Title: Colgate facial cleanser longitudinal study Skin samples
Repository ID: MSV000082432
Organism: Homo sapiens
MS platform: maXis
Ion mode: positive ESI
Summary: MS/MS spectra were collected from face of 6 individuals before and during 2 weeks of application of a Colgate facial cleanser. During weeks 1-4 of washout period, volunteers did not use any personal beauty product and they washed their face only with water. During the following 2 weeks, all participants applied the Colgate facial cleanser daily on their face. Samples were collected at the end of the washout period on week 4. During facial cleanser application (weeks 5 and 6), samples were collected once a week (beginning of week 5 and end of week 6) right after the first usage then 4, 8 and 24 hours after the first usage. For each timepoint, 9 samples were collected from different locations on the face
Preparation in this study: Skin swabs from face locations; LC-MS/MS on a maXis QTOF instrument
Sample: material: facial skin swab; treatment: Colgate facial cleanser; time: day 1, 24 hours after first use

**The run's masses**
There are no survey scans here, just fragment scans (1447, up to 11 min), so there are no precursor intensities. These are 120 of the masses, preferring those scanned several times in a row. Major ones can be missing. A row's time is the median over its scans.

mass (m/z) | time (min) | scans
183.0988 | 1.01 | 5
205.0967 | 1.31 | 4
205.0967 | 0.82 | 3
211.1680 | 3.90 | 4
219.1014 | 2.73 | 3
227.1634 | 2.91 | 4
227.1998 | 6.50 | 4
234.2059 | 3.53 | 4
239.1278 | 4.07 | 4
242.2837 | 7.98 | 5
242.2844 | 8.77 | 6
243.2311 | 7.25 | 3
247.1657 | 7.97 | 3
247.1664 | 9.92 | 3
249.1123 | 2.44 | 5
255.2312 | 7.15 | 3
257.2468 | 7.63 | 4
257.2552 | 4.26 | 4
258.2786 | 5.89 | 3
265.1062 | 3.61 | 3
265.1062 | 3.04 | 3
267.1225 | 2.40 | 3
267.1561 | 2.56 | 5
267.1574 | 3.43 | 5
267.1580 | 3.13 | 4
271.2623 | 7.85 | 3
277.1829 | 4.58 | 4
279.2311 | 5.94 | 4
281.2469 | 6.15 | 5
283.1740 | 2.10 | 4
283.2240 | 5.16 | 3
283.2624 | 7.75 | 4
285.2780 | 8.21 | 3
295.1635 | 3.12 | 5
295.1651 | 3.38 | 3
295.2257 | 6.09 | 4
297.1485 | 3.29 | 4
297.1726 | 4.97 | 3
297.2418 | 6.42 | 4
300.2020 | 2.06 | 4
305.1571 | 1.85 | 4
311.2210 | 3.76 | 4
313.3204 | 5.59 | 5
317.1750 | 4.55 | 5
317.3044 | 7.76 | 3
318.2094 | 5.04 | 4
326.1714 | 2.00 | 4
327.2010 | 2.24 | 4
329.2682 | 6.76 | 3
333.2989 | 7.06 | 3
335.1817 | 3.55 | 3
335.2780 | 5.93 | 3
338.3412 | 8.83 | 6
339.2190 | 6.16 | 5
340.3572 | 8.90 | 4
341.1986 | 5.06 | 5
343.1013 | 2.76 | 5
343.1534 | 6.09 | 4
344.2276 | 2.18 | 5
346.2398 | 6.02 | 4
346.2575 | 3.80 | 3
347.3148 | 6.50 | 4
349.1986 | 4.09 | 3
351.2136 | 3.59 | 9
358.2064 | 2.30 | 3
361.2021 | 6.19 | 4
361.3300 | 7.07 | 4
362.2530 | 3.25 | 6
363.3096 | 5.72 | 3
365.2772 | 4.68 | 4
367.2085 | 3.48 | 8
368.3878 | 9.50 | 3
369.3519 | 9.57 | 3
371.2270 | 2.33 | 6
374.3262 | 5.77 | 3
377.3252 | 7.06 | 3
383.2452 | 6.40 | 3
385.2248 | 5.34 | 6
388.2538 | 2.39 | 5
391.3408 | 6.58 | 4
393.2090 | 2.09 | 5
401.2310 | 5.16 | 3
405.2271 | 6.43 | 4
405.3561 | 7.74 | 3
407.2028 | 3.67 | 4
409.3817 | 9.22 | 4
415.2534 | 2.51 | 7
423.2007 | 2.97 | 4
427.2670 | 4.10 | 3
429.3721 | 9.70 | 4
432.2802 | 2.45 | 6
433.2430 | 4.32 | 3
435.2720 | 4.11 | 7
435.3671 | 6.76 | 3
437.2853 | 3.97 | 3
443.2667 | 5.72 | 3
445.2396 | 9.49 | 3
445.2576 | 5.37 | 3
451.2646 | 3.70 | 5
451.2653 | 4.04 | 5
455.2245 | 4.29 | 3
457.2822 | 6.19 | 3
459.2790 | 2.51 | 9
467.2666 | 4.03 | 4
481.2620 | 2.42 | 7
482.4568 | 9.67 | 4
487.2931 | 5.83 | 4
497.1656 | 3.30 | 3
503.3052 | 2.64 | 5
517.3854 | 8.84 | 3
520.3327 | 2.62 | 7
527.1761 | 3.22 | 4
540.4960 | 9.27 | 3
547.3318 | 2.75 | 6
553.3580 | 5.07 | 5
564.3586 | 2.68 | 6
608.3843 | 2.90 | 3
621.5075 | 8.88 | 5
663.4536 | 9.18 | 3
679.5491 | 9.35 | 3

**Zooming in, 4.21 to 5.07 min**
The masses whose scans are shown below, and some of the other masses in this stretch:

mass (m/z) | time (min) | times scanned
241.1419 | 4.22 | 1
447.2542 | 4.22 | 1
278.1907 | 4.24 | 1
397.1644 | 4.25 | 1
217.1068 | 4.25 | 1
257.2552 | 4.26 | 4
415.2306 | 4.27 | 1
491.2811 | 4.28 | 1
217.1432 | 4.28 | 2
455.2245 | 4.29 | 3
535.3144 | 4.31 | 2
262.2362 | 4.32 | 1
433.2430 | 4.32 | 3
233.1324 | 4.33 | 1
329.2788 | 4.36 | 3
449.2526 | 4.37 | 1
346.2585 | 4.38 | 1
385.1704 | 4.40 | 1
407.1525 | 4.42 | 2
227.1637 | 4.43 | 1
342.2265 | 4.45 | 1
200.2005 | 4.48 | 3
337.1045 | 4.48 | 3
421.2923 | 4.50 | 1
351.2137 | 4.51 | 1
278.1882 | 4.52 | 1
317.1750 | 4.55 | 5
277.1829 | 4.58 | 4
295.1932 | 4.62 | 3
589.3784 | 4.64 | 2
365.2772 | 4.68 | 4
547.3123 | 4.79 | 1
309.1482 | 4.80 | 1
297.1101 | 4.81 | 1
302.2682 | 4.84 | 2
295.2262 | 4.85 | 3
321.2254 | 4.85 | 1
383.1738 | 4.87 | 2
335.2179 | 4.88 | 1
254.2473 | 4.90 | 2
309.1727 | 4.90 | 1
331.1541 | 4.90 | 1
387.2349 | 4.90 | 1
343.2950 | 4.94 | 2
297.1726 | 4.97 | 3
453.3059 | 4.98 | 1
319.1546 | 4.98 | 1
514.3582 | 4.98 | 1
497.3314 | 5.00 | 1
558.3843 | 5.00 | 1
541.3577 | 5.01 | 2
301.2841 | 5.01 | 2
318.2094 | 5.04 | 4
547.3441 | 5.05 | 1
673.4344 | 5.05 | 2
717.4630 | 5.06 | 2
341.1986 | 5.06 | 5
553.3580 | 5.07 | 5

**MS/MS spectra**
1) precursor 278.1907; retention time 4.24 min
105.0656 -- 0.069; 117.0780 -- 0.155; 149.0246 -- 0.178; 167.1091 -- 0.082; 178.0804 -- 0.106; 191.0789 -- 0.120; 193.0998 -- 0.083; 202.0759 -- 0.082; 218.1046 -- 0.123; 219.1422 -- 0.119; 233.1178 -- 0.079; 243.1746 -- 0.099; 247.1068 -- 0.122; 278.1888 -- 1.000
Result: Tentative composition C20H24N+. A better scan would help confirm this.

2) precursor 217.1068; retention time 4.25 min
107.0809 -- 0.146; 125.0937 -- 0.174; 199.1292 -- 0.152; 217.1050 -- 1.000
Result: Tentative composition C10H17O5+. A better scan would help confirm this.

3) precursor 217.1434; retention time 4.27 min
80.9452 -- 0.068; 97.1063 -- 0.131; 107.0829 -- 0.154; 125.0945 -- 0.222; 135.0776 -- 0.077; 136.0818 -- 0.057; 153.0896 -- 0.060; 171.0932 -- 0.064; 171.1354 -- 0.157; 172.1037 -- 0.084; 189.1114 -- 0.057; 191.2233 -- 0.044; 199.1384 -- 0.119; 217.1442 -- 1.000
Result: Likely formula C11H20O4 ([M+H]+, ion C11H21O4+).

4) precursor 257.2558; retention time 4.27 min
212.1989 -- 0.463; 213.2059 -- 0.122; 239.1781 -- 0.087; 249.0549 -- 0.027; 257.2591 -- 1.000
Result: Tentatively N-[3-(dimethylamino)propyl]decanamide, CCCCCCCCCC(=O)NCCCN(C)C (C15H32N2O, [M+H]+). A better scan would help confirm this.
Annotated peaks:
212.1989 C13H26NO+ loss of C2H7N
257.2591 precursor
Possible structures for C15H32N2O [M+H]+ (probability):
0.65 N-[3-(dimethylamino)propyl]decanamide, CCCCCCCCCC(=O)NCCCN(C)C
0.35 none of these

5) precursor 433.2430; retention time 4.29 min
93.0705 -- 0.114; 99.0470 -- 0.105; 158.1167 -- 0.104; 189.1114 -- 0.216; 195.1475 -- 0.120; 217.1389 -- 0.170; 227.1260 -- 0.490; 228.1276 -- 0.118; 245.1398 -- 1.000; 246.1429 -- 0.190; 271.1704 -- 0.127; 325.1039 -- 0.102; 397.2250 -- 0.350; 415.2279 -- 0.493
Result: Tentative composition C21H37O9+.

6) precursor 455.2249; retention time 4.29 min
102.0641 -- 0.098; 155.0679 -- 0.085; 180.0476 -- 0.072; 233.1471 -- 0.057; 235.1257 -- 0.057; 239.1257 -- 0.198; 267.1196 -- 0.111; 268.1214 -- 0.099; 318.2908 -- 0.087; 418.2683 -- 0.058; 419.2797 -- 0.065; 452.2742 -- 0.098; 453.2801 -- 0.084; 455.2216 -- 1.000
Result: Tentative composition C21H36NaO9+. Another ion of the same compound would help confirm this.

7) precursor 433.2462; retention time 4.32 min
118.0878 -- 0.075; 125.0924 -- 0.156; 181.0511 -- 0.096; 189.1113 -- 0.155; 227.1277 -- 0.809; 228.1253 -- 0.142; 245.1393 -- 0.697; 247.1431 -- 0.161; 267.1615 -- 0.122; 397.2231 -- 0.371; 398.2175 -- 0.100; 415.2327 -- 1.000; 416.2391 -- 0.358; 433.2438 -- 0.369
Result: Tentative composition C21H37O9+.
Annotated peaks:
189.1113 C9H17O4+
227.1277 C12H19O4+
245.1393 C12H21O5+
397.2231 C21H33O7+ loss of 2 H2O
415.2327 C21H35O8+ loss of H2O
433.2438 precursor

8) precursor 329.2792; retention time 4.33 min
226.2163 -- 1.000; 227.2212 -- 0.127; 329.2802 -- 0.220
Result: The ion is C18H37N2O3+.
Annotated peaks:
226.2163 C14H28NO+
329.2802 precursor

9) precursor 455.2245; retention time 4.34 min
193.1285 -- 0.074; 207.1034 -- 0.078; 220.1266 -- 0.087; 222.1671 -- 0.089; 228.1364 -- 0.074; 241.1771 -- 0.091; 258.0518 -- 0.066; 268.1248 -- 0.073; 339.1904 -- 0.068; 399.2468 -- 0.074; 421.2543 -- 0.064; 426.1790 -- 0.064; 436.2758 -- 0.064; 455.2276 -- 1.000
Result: Tentative composition C21H36NaO9+. Another ion of the same compound would help confirm this.

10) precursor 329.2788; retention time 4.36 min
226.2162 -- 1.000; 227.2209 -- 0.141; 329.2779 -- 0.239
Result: The ion is C18H37N2O3+.
Annotated peaks:
226.2162 C14H28NO+
329.2779 precursor

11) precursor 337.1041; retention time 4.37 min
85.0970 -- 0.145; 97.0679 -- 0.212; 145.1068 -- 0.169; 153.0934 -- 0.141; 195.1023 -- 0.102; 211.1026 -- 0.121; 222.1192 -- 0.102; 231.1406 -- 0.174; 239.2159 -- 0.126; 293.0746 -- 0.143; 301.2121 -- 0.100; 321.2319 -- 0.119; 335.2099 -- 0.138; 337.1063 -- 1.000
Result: The ion is C18H18NaO5+. Another ion of the same compound would help confirm this.

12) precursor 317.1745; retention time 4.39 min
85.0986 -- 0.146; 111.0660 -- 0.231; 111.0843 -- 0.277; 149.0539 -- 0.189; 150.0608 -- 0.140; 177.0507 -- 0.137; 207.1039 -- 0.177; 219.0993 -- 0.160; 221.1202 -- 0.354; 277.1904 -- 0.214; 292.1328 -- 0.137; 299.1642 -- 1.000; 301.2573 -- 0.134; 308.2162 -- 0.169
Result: Tentative composition C19H25O4+. Some main peaks are unassigned, so the spectrum may be mixed.

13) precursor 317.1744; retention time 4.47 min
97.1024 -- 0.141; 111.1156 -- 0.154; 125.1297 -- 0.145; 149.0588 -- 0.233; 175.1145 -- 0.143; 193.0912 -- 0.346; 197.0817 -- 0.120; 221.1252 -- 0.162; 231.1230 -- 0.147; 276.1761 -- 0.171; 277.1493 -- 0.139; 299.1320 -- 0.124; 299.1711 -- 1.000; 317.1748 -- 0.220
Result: Tentative composition C19H25O4+. A better scan would help confirm this. Some main peaks are unassigned, so the spectrum may be mixed.

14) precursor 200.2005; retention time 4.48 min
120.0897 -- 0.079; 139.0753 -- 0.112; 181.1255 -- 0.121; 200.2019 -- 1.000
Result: The ion is C12H26NO+.

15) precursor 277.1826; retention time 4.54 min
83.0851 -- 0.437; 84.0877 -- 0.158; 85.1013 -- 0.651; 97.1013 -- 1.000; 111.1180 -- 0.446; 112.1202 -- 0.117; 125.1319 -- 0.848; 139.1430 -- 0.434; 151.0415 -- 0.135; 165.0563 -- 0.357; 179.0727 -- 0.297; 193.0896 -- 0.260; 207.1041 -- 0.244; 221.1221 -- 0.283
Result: The ion is C14H29O3S+.
Annotated peaks:
83.0851 C6H11+
85.1013 C6H13+
97.1013 C7H13+
125.1319 C9H17+
151.0415 C5H11O3S+
179.0727 C7H15O3S+ loss of C7H14
193.0896 C8H17O3S+ loss of C6H12
207.1041 C9H19O3S+ loss of C5H10

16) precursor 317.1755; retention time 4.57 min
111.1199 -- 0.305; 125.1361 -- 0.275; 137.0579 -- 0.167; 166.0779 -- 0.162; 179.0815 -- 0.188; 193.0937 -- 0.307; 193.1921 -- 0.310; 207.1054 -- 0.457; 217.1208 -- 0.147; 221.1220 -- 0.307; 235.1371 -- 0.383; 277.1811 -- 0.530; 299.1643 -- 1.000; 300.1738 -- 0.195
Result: Tentative composition C19H25O4+. A better scan would help confirm this. Some main peaks are unassigned, so the spectrum may be mixed.

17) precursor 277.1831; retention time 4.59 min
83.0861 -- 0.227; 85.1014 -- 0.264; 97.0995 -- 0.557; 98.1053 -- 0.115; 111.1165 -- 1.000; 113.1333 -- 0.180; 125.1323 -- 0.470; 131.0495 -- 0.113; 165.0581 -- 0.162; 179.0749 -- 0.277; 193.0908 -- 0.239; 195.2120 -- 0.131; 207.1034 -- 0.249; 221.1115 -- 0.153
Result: The ion is C14H29O3S+.
Annotated peaks:
83.0861 C6H11+
85.1014 C6H13+
111.1165 C8H15+
113.1333 C8H17+
125.1323 C9H17+
165.0581 C6H13O3S+
195.2120 C14H27+ loss of H2O3S
207.1034 C9H19O3S+ loss of C5H10

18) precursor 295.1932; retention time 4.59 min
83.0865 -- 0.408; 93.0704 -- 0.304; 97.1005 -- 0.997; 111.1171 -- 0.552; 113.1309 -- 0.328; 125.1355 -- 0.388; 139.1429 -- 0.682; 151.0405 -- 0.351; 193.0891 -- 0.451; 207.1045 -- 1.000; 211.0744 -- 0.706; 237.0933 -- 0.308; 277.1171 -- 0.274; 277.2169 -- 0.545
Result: Low-mass fragments fit 111.1171 C8H15+, 97.1005 C7H13+, 93.0704 C7H9+, 83.0865 C6H11+. Formula: undetermined. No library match.

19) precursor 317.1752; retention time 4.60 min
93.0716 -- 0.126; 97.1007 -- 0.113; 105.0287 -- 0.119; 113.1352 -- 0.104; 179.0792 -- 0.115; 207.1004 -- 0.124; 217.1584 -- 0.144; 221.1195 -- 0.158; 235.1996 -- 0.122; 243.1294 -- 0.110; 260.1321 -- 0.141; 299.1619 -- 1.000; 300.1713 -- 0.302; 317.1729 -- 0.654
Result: Tentative composition C14H30NaO4S+. Another ion of the same compound would help confirm this.

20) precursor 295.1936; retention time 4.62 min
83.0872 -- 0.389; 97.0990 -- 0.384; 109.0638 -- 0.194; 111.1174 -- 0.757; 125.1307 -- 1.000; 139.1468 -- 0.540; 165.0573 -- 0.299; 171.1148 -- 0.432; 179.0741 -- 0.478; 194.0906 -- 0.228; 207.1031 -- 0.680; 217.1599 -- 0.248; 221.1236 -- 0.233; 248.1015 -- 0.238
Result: Likely formula C14H30O4S ([M+H]+, ion C14H31O4S+). Some main peaks are unassigned, so the spectrum may be mixed.

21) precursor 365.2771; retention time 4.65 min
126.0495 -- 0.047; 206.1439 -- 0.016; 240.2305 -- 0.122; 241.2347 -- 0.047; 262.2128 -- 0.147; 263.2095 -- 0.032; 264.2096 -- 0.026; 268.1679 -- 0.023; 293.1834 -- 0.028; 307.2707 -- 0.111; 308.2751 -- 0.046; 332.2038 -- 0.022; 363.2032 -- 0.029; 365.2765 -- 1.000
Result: Tentatively Lauramidopropyl betaine, CCCCCCCCCCCC(=O)NCCC[N+](C)(C)CC(=O)[O-] or a related isomer (C19H38N2O3, [M+Na]+). A better scan would help confirm this.
Annotated peaks:
240.2305 C15H30NO+
262.2128 C15H29NNaO+
293.1834 C14H26N2NaO3+ loss of C5H12
307.2707 C17H36N2NaO+ loss of C2H2O2
365.2765 precursor

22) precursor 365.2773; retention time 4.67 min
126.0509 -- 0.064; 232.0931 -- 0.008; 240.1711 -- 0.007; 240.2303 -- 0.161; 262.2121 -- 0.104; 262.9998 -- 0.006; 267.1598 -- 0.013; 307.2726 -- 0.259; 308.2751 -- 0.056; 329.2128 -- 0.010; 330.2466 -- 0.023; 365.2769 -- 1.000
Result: [M+Na]+ of C19H38N2O3: Lauramidopropyl betaine, CCCCCCCCCCCC(=O)NCCC[N+](C)(C)CC(=O)[O-], or an isomer much like it.
Annotated peaks:
240.2303 C15H30NO+
262.2121 C15H29NNaO+
365.2769 precursor

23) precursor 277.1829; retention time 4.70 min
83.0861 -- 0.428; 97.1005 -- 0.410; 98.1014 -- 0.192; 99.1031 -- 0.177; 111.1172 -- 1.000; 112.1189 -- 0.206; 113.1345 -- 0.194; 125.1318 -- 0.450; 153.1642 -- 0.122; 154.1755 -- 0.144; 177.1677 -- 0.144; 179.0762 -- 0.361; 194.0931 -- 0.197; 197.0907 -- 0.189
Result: Appears at about the same time as scan 20, and the two masses fit one molecule, C14H30O4S, as [M+H]+ there and [M+H-H2O]+ here. The ion is then C14H29O3S+.
Annotated peaks:
83.0861 C6H11+
97.1005 C7H13+
111.1172 C8H15+
125.1318 C9H17+
153.1642 C11H21+

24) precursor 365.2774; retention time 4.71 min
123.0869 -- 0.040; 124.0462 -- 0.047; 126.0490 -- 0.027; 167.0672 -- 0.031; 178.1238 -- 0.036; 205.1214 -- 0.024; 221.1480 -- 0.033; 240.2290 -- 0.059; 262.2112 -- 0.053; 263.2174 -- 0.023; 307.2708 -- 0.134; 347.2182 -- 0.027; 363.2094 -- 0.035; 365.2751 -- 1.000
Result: [M+Na]+ of C19H38N2O3: Lauramidopropyl betaine, CCCCCCCCCCCC(=O)NCCC[N+](C)(C)CC(=O)[O-], or an isomer much like it.

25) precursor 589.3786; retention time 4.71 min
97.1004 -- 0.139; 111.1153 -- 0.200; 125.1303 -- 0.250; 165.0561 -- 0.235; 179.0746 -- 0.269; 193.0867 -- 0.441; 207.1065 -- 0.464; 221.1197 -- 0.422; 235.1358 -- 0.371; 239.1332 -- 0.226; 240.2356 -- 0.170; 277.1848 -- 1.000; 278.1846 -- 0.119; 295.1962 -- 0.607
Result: The ion is C28H61O8S2+.
Annotated peaks:
97.1004 C7H13+
111.1153 C8H15+
179.0746 C7H15O3S+
193.0867 C11H13O3+
221.1197 C10H21O3S+
235.1358 C11H23O3S+
277.1848 C14H29O3S+

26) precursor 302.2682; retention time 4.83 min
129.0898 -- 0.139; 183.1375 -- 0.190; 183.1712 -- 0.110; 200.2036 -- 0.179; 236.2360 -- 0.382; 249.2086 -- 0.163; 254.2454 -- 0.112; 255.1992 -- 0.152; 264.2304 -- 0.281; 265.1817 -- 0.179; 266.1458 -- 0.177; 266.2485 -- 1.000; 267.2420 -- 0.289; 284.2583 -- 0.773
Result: Likely formula C17H35NO3 ([M+H]+, ion C17H36NO3+).
Annotated peaks:
129.0898 C7H13O2+
236.2360 C16H30N+
254.2454 C16H32NO+ loss of CH4O2
266.2485 C17H32NO+ loss of 2 H2O
284.2583 C17H34NO2+ loss of H2O
Possible structures for C17H35NO3 [M+H]+ (probability):
0.12 2-dodecyl-5-(hydroxymethyl)pyrrolidine-3,4-diol, CCCCCCCCCCCCC1NC(CO)C(O)C1O
0.11 2-(1-hydroxytridecyl)pyrrolidine-3,4-diol, CCCCCCCCCCCCC(O)C1NCC(O)C1O
0.10 2-(hydroxymethyl)-6-undecylpiperidine-3,4-diol, CCCCCCCCCCCC1CC(O)C(O)C(CO)N1
0.67 none of these

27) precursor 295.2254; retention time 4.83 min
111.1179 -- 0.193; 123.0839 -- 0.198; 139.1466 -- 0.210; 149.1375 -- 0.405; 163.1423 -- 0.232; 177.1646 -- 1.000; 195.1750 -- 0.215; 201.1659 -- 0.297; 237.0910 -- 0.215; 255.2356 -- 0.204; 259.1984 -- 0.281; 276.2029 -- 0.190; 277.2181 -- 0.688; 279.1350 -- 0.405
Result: The ion is C18H31O3+. Some main peaks are unassigned, so the spectrum may be mixed.

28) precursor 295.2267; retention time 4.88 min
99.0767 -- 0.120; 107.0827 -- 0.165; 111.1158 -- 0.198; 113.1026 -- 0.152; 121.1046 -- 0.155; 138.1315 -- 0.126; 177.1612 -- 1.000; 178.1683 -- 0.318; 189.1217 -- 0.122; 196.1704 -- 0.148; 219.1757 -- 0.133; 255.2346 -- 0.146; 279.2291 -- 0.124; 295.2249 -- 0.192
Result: Tentative composition C18H31O3+. Some main peaks are unassigned, so the spectrum may be mixed.

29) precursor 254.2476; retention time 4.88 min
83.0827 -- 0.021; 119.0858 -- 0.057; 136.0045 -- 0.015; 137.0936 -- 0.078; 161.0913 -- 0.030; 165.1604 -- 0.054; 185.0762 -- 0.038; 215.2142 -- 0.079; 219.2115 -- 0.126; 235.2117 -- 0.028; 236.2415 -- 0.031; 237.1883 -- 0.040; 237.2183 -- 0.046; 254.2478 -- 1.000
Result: The ion is C16H32NO+.

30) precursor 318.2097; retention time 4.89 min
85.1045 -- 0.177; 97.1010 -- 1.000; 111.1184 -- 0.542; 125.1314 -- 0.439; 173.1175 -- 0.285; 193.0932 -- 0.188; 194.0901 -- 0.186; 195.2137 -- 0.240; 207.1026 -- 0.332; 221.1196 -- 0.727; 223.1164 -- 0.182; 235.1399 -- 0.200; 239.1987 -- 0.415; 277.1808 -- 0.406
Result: Tentative composition C16H32NO3S+. A better scan would help confirm this.
Annotated peaks:
97.1010 C7H13+
125.1314 C9H17+
173.1175 C9H17O3+
221.1196 C10H21O3S+ loss of C6H11N
223.1164 C13H19OS+
239.1987 C15H27O2+ loss of CH5NOS
277.1808 C14H29O3S+ loss of C2H3N

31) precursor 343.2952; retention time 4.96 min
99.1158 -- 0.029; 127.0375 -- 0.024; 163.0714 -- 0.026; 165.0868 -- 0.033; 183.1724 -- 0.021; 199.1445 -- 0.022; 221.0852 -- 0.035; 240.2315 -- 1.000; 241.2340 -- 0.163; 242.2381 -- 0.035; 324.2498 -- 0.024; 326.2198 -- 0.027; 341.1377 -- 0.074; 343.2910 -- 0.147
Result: The ion is C19H39N2O3+. A better scan would help confirm this.
Annotated peaks:
240.2315 C15H30NO+
343.2910 precursor

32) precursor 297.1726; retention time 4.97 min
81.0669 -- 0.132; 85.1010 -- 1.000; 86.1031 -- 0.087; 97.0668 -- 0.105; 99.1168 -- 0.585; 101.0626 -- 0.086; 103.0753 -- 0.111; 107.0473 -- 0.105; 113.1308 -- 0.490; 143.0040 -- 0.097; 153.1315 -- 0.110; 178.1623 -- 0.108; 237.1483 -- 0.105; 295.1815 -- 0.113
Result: Low-mass fragments fit 99.1168 C7H15+, 85.1010 C6H13+. Formula: undetermined. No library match.

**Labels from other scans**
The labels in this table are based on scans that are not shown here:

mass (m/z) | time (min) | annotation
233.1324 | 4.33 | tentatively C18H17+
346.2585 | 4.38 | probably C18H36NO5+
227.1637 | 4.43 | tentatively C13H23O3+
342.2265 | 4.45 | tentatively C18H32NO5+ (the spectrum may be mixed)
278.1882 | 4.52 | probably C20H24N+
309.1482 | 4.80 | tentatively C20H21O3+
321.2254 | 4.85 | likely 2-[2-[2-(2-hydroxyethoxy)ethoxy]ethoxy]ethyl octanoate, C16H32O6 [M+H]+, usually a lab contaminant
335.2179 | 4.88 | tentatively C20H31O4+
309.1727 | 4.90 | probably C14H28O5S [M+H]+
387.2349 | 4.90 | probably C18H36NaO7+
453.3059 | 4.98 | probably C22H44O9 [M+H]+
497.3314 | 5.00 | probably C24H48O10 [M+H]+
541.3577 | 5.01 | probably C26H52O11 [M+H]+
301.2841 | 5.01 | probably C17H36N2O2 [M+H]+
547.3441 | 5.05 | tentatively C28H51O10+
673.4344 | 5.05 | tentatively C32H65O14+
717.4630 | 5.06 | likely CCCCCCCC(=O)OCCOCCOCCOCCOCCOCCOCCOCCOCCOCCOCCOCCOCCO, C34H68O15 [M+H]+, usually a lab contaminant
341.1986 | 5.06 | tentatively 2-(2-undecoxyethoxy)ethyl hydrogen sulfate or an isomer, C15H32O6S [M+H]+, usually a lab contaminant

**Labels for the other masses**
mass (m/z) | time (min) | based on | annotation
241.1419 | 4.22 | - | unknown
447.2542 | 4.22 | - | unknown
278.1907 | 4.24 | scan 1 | tentatively C20H24N+
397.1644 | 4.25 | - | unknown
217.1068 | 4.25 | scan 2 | tentatively C10H17O5+
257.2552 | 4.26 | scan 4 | tentatively N-[3-(dimethylamino)propyl]decanamide, C15H32N2O [M+H]+, usually a lab contaminant
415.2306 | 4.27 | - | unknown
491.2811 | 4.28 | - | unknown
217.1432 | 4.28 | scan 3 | probably C11H20O4 [M+H]+
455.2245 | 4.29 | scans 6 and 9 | tentatively C21H36NaO9+
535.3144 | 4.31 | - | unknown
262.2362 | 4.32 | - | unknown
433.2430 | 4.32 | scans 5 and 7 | tentatively C21H37O9+
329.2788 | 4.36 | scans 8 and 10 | C18H37N2O3+
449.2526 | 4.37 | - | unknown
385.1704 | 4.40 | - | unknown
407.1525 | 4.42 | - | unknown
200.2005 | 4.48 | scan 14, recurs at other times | probably C12H26NO+ (perhaps background, or a peak's tail)
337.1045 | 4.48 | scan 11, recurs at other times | probably C18H18NaO5+ (perhaps background, or a peak's tail)
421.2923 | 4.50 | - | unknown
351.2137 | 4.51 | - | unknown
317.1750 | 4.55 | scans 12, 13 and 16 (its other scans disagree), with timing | tentatively C19H25O4+ (the spectrum may be mixed), though it may just be [M+Na]+ of the molecule that gives 295.1932 (C14H30O4S)
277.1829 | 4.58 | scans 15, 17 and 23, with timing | probably [M+H-H2O]+ of the molecule that gives 295.1932 (C14H30O4S)
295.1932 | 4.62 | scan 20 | probably C14H30O4S [M+H]+ (the spectrum may be mixed)
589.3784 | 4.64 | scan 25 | C28H61O8S2+
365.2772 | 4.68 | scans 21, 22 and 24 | Lauramidopropyl betaine or an isomer, C19H38N2O3 [M+Na]+, usually a lab contaminant
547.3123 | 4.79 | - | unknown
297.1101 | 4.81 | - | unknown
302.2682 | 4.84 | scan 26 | probably C17H35NO3 [M+H]+
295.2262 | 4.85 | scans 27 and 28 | probably C18H31O3+ (the spectrum may be mixed)
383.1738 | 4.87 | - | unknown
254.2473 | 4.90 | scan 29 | probably C16H32NO+
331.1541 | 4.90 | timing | probably [M+Na]+ of the molecule that gives 309.1727 (C14H28O5S)
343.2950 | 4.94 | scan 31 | probably C19H39N2O3+
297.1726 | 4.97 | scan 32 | unknown
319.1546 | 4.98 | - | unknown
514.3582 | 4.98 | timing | probably [M+NH4]+ of the molecule that gives 497.3314 (C24H48O10)
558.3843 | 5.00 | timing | probably [M+NH4]+ of the molecule that gives 541.3577 (C26H52O11)
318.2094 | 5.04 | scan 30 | tentatively C16H32NO3S+
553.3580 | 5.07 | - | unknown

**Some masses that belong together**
- At 4.62 min, 2 masses probably come from one molecule, C14H30O4S: 295.1932 [M+H]+ and 277.1829 [M+H-H2O]+.
- At 4.90 min, 2 masses probably come from one molecule, C14H28O5S: 309.1727 [M+H]+ and 331.1541 [M+Na]+.
- At 5.00 min, 2 masses probably come from one molecule, C24H48O10: 497.3314 [M+H]+ and 514.3582 [M+NH4]+.
- At 5.01 min, 2 masses probably come from one molecule, C26H52O11: 541.3577 [M+H]+ and 558.3843 [M+NH4]+.